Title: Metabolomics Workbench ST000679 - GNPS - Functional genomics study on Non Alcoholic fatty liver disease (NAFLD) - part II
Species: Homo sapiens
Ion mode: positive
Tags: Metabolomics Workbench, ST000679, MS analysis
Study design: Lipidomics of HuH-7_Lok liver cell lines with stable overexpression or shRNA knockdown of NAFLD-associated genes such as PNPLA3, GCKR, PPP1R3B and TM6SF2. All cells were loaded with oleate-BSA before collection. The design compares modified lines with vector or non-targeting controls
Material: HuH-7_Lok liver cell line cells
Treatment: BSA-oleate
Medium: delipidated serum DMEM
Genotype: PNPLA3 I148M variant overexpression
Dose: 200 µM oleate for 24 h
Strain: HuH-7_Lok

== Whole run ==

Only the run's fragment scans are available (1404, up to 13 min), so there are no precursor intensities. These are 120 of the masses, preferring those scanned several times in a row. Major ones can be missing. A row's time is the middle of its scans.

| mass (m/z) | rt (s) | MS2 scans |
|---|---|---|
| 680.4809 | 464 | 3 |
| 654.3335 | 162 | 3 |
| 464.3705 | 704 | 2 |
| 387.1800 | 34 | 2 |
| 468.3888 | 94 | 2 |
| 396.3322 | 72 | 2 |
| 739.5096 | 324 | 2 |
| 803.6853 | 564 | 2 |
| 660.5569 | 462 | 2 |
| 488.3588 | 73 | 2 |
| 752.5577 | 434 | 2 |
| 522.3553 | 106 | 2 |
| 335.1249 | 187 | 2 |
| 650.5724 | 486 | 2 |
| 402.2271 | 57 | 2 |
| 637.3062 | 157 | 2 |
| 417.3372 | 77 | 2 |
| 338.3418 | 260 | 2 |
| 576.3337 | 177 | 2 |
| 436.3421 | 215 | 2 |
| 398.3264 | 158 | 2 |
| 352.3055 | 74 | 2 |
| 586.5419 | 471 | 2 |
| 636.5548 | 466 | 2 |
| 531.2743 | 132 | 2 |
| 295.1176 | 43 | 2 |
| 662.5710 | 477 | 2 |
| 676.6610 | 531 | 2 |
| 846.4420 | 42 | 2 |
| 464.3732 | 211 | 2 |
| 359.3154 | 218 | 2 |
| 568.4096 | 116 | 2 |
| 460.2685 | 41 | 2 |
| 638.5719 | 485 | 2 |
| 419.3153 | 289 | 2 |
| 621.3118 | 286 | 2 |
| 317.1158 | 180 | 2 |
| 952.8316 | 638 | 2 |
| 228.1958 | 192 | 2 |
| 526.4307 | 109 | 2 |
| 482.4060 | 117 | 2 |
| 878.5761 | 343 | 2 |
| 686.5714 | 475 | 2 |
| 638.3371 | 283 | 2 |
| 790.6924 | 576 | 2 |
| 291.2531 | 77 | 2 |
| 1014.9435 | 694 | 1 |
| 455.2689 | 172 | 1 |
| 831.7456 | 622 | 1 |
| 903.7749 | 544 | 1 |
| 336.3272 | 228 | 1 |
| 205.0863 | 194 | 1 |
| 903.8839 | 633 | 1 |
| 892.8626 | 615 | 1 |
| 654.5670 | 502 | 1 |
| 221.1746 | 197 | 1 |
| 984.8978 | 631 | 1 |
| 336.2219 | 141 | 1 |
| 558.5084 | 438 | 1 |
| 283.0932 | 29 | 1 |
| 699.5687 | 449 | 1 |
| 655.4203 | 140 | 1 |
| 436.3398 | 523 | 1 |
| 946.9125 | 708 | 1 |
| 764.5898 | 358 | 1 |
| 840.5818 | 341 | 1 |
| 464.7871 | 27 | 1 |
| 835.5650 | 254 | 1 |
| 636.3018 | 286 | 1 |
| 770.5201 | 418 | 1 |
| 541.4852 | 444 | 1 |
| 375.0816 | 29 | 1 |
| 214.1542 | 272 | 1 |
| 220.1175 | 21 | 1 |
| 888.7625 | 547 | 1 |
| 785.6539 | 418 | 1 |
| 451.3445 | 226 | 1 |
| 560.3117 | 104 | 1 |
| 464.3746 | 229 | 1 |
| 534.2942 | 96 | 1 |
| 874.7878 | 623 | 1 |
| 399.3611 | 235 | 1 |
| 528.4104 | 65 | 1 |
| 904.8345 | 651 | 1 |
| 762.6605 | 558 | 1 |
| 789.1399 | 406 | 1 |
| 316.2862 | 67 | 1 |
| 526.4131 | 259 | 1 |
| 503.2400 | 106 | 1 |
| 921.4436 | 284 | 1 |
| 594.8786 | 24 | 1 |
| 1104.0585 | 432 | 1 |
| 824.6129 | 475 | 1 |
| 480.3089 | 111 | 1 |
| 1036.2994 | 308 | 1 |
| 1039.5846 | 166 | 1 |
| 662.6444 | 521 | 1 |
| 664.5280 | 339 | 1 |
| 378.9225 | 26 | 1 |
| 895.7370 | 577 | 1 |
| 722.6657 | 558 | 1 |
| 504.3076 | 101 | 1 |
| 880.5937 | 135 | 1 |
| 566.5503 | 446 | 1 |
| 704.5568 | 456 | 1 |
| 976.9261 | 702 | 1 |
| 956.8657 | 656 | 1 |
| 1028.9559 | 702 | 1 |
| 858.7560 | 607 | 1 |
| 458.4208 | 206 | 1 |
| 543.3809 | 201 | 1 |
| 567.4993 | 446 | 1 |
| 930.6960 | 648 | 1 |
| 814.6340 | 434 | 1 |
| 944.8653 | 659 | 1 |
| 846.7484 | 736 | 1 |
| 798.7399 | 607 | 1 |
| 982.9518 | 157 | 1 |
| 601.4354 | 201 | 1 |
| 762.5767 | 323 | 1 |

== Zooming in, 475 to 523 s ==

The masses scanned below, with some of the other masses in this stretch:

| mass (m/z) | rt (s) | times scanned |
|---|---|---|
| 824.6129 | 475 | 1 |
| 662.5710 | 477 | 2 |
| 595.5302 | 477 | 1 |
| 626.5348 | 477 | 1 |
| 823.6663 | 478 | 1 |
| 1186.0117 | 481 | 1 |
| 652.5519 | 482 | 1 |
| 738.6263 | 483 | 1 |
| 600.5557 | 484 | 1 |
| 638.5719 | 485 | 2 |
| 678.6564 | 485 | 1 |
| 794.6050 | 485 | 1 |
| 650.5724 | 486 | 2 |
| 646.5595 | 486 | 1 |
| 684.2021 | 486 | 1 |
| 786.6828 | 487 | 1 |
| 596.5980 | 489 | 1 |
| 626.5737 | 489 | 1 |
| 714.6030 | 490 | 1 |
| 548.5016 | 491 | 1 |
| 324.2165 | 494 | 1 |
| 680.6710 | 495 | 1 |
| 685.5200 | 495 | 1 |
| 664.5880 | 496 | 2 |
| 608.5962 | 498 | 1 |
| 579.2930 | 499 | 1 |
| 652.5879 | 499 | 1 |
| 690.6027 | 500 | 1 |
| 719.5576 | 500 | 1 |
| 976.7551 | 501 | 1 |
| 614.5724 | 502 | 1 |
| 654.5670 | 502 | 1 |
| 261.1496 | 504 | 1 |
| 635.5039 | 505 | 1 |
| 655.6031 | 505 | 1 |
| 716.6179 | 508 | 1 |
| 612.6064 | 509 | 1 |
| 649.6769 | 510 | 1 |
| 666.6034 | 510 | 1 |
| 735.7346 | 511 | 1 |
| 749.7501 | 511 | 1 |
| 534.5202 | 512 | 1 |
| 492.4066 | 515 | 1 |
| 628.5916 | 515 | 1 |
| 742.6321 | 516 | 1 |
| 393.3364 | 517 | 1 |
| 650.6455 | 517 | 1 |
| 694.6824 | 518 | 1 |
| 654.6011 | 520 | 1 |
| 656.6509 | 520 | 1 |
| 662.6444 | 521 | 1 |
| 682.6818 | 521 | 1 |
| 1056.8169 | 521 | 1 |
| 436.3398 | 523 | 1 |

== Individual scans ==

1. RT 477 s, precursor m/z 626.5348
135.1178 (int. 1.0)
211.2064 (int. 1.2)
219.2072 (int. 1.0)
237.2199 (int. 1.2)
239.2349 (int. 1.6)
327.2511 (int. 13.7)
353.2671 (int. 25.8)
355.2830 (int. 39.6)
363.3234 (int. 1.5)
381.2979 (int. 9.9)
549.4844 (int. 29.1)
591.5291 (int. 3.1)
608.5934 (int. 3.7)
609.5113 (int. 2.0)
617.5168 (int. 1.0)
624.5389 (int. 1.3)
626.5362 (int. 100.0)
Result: Best ion formula, uncertain: C37H72NO6+.
Fragment ions: 626.5362 = C37H72NO6+ precursor | 609.5113 = C37H69O6+ (loss of NH3) | 549.4844 = C35H65O4+ (loss of C2H7NO2) | 381.2979 = C23H41O4+ | 355.2830 = C21H39O4+ | 353.2671 = C21H37O4+ | 327.2511 = C19H35O4+

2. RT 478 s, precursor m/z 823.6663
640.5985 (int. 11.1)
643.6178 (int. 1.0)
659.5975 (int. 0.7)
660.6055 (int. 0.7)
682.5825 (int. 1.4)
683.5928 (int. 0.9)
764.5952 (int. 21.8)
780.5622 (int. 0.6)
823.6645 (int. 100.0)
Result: Ion C46H93N2NaO6P+, likely [M+Na]+ of C46H93N2O6P; structure open. (p = 0.86).
Fragment ions: 823.6645 = C46H93N2NaO6P+ precursor | 764.5952 = C43H84NNaO6P+ (loss of C3H9N)

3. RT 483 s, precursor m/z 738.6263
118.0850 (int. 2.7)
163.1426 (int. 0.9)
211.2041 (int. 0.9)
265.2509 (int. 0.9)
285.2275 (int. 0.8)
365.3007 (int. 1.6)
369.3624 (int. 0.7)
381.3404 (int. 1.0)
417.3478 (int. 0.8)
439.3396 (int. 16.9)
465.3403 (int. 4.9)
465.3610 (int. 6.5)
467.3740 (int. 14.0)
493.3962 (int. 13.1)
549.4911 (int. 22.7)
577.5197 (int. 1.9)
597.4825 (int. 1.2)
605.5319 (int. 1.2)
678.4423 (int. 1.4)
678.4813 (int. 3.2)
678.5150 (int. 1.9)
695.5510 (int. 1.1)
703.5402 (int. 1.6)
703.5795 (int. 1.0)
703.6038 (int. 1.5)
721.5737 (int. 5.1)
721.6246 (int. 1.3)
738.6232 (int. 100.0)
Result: Composition C44H84NO7+; not identified further. (p = 0.91). Likely class: Glycerolipids.
Fragment ions: 738.6232 = C44H84NO7+ precursor | 577.5197 = C37H69O4+ (loss of C7H15NO3) | 549.4911 = C35H65O4+ (loss of C9H19NO3) | 467.3740 = C28H51O5+ | 439.3396 = C26H47O5+

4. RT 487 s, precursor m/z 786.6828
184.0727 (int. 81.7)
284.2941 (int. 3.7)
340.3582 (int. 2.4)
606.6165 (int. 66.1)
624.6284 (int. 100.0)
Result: Neutral losses: C6H10O5 to 624.6284, C6H12O6 to 606.6165. Formula: undetermined. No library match.

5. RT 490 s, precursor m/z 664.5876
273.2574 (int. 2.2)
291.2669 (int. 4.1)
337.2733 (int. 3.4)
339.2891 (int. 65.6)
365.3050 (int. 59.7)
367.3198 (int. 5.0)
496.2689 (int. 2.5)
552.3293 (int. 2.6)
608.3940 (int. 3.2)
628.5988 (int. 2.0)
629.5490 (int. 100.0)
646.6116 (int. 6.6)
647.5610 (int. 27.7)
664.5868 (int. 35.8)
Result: [M+NH4]+ of DG 18:1_20:2, C41H74O5 (rule-based lipid annotation).
Fragment ions: 664.5868 = C41H78NO5+ precursor | 647.5610 = C41H75O5+ (loss of NH3) | 629.5490 = C41H73O4+ (loss of H2O + NH3) | 367.3198 = C23H43O3+ | 365.3050 = C23H41O3+ | 339.2891 = C21H39O3+ | 291.2669 = C20H35O+

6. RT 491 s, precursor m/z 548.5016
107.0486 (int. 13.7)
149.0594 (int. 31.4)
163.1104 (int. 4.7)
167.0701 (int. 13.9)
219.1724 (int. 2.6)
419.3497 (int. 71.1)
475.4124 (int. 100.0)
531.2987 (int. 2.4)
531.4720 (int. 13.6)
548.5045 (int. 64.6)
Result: Likely Irganox 1076, CCCCCCCCCCCCCCCCCCOC(=O)CCc1cc(C(C)(C)C)c(O)c(C(C)(C)C)c1 or a close isomer (C35H62O3, [M+NH4]+). (p = 0.77). Likely class: Fatty Acyls.
Fragment ions: 548.5045 = C35H66NO3+ precursor | 475.4124 = C31H55O3+ (loss of C4H11N) | 419.3497 = C27H47O3+ (loss of C8H19N) | 167.0701 = C9H11O3+ | 149.0594 = C9H9O2+ | 107.0486 = C7H7O+

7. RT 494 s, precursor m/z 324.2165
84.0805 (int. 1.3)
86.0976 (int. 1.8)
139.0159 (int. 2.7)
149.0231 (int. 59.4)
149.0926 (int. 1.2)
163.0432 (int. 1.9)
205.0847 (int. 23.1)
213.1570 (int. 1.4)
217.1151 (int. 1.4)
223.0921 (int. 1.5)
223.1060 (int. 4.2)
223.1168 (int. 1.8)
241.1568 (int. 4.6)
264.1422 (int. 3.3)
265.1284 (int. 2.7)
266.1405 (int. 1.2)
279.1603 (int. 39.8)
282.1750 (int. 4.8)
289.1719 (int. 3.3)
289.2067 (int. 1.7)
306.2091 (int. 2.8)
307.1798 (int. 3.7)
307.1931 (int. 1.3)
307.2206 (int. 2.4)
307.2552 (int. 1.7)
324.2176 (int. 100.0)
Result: Best ion formula, uncertain: C18H30NO4+. The call may need more than this one scan. (p = 0.53).
Fragment ions: 324.2176 = C18H30NO4+ precursor | 279.1603 = C16H23O4+ (loss of C2H7N) | 149.0231 = C8H5O3+
Chance of each structure for C18H26O4 [M+NH4]+: Dipentyl phthalate, CCCCCOC(=O)c1ccccc1C(=O)OCCCCC: 17% | something else: 83%

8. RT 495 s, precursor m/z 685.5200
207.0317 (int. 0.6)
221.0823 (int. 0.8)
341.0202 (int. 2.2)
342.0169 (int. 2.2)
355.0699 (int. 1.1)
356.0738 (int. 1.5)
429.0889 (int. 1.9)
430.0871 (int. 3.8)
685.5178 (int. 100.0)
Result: Elutes with scan 5, and the two masses fit one molecule, C41H74O5, as [M+NH4]+ there and [M+K]+ here. Going by this scan only: Likely siloxane background ion. (p = 0.95)

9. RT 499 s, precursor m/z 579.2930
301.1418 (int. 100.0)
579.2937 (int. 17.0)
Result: Best ion formula, uncertain: C32H44NaO8+. (p = 0.82)

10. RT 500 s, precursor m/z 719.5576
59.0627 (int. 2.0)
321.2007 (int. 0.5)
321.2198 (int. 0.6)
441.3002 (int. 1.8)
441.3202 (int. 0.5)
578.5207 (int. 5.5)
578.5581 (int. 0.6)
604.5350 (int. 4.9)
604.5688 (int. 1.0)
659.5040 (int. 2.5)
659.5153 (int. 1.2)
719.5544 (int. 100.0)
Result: Best ion formula, uncertain: C45H76NaO5+.
Fragment ions: 719.5544 = C45H76NaO5+ precursor | 659.5040 = C42H68NaO4+ (loss of C3H8O)

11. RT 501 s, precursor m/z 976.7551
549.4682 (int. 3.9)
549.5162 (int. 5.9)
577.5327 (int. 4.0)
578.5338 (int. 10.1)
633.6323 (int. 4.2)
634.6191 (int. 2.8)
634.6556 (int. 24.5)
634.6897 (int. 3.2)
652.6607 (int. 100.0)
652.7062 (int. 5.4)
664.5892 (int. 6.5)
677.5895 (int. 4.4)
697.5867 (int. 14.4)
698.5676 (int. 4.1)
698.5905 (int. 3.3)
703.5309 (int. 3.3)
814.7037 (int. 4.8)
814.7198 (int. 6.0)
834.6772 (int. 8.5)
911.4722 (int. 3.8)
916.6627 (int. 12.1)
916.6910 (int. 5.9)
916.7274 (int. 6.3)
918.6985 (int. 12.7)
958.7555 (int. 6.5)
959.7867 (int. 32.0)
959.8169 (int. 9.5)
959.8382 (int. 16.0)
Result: Likely the lipid Hex2Cer 42:1;O2 (C54H103NO13, [M+H]+). The selected precursor is its M+2 isotope peak. (p = 0.88)

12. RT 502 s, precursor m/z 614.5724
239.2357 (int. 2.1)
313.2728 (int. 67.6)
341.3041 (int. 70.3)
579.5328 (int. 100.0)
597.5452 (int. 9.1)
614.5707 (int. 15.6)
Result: DG 16:0_18:0, C37H72O5, [M+NH4]+; diacylglycerol by its class-specific fragments.
Fragment ions: 614.5707 = C37H76NO5+ precursor | 597.5452 = C37H73O5+ (loss of NH3) | 579.5328 = C37H71O4+ (loss of H2O + NH3) | 341.3041 = C21H41O3+ | 313.2728 = C19H37O3+

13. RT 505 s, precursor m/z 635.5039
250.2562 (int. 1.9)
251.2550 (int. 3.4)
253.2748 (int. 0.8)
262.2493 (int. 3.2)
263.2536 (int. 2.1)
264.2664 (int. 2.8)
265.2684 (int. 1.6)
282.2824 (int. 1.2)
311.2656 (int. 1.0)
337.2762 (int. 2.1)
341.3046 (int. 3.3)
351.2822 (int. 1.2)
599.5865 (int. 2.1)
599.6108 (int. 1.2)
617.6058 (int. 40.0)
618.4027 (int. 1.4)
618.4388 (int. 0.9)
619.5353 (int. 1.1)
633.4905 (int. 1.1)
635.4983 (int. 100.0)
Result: Comes out with scan 12, and together they fit one molecule, C37H72O5, as [M+NH4]+ there and [M+K]+ here. That would make the ion C37H72KO5+.

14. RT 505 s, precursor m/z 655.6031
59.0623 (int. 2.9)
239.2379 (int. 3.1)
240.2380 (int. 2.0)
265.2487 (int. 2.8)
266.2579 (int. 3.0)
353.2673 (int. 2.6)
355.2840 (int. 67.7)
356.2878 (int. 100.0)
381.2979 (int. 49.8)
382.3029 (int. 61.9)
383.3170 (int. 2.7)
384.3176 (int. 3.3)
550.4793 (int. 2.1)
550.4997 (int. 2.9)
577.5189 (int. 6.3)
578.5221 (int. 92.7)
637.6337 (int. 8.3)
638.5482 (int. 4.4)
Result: Best ion formula, uncertain: C39H79N2O5+. This ion alone may not settle the call.

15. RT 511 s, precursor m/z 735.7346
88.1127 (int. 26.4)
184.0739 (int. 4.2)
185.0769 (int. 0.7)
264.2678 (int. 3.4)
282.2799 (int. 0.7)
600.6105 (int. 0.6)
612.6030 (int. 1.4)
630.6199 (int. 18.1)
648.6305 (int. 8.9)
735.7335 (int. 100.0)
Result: Low-mass fragments fit 88.1127 C5H14N+. Candidate ion formulas, none certain: C47H95N2O3+ 0.26. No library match.

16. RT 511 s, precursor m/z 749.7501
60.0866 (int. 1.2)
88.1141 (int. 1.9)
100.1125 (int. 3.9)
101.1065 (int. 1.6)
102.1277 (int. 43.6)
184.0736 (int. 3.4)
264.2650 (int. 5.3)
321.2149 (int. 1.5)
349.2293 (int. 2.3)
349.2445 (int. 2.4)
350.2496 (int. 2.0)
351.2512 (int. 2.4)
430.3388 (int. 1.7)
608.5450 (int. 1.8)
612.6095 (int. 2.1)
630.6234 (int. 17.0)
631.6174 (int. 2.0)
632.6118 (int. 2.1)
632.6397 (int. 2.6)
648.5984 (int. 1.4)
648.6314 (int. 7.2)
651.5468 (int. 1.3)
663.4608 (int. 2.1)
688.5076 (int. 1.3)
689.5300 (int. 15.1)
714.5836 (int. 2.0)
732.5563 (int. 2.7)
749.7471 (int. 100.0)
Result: Low-mass fragments fit 102.1277 C6H16N+, 100.1125 C6H14N+. Formula: undetermined. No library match.

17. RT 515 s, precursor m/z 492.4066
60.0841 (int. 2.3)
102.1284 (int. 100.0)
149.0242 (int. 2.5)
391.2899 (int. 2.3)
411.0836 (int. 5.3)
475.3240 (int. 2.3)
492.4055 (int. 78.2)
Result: Low-mass fragments fit 102.1284 C6H16N+. Candidate ion formulas, none certain: C30H54NO4+ 0.52. The first would be C30H53NO4 as [M+H]+. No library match.

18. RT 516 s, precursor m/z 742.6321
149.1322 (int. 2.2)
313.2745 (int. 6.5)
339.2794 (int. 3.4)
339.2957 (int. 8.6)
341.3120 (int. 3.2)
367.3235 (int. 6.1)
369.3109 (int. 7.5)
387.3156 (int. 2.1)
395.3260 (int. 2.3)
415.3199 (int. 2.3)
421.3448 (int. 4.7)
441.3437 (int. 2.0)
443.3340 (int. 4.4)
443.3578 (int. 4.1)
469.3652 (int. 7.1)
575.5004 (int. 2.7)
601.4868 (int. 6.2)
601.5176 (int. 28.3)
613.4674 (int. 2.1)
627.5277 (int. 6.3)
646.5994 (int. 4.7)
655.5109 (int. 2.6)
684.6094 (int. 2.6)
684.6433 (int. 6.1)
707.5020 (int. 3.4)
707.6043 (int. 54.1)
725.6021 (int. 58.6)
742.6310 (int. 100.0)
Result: Best ion formula, uncertain: C47H84NO5+. This scan alone may not settle the call.

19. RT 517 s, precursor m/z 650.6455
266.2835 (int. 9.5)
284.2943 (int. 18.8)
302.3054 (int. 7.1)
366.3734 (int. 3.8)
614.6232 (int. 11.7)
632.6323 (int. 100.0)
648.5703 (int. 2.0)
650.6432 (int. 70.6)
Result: Tentatively the lipid Cer 42:1;O2 (C42H83NO3, [M+H]+). (p = 0.67).
Fragment ions: 650.6432 = C42H84NO3+ precursor | 632.6323 = C42H82NO2+ (loss of H2O) | 614.6232 = C42H80NO+ (loss of 2 H2O) | 302.3054 = C18H40NO2+ | 284.2943 = C18H38NO+ | 266.2835 = C18H36N+

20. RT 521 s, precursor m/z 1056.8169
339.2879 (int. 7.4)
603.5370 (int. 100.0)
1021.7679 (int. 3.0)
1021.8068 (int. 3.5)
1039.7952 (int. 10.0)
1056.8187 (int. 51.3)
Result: Best ion formula, uncertain: C60H115NO11P+. (p = 0.62).
Fragment ions: 1056.8187 = C60H115NO11P+ precursor | 1039.7952 = C60H112O11P+ (loss of NH3) | 603.5370 = C39H71O4+ | 339.2879 = C21H39O3+
Chance of each structure for C60H111O11P [M+NH4]+: CCCCCCCCC=CCCCCCCCC(=O)OCC(O)COP(=O)(O)OCC(COC(=O)CCCCCCCC=CCCCCCCCC)OC(=O)CCCCCCCC=CCCCCCCCC: 10% | CCCCCCCCC=CCCCCCCCC(=O)OCC(COP(=O)(O)OCC(CO)OC(=O)CCCCCCCC=CCCCCCCCC)OC(=O)CCCCCCCC=CCCCCCCCC: 6% | something else: 84%

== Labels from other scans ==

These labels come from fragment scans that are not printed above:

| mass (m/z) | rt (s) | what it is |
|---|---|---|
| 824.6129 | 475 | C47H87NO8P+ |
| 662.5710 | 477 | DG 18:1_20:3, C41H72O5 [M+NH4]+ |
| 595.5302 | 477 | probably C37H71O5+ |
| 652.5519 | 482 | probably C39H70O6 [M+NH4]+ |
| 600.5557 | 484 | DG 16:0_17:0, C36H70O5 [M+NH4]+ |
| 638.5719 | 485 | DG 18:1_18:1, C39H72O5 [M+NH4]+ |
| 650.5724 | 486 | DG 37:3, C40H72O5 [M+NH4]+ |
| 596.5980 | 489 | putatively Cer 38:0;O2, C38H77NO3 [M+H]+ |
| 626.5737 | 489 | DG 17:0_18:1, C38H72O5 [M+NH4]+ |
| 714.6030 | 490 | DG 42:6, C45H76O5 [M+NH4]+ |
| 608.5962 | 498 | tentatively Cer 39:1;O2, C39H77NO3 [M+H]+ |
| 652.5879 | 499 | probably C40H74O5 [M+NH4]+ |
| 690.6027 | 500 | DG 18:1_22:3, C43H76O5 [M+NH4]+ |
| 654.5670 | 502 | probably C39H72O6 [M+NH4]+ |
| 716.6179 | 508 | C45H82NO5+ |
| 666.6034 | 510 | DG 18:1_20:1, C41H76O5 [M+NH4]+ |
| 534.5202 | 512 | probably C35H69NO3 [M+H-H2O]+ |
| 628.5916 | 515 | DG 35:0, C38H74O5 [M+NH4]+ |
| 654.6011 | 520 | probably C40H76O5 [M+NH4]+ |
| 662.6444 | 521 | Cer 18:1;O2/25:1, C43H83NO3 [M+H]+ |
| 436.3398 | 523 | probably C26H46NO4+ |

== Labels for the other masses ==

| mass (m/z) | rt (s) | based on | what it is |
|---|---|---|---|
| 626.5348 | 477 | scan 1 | tentatively C37H72NO6+ |
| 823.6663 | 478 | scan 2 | probably C46H93N2O6P [M+Na]+ |
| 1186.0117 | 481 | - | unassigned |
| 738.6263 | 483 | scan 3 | C44H84NO7+ |
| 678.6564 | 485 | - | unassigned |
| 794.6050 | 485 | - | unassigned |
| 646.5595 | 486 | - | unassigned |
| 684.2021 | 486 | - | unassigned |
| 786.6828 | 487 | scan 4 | unassigned |
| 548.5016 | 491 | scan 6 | likely Irganox 1076 or an isomer, C35H62O3 [M+NH4]+, usually a lab contaminant |
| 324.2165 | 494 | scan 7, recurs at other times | tentatively C18H30NO4+ (perhaps background, or a peak's tail) |
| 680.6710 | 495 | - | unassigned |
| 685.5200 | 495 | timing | probably [M+K]+ of the molecule that gives 664.5880 (DG 18:1_20:2) |
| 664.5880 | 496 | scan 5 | DG 18:1_20:2, C41H74O5 [M+NH4]+ |
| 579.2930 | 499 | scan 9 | tentatively C32H44NaO8+ |
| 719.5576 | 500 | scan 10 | tentatively C45H76NaO5+ |
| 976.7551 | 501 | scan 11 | perhaps an isotope peak of C54H104NO13+ |
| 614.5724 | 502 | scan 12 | DG 16:0_18:0, C37H72O5 [M+NH4]+ |
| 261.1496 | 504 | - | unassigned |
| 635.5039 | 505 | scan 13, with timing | probably [M+K]+ of the molecule that gives 614.5724 (DG 16:0_18:0) |
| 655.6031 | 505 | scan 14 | tentatively C39H79N2O5+ |
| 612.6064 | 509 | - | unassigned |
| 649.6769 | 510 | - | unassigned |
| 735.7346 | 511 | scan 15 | unassigned |
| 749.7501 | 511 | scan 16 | unassigned |
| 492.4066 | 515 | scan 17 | unassigned |
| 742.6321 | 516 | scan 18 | tentatively C47H84NO5+ |
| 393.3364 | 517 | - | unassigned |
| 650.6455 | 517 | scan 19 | tentatively Cer 42:1;O2, C42H83NO3 [M+H]+ |
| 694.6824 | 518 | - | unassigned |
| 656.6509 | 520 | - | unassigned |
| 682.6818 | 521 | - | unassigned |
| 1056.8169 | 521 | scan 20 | tentatively C60H115NO11P+ |

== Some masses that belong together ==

- At 496 s, 2 masses probably come from one molecule, DG 18:1_20:2 (C41H74O5): 664.5880 [M+NH4]+ and 685.5200 [M+K]+.
- At 502 s, 2 masses probably come from one molecule, DG 16:0_18:0 (C37H72O5): 614.5724 [M+NH4]+ and 635.5039 [M+K]+.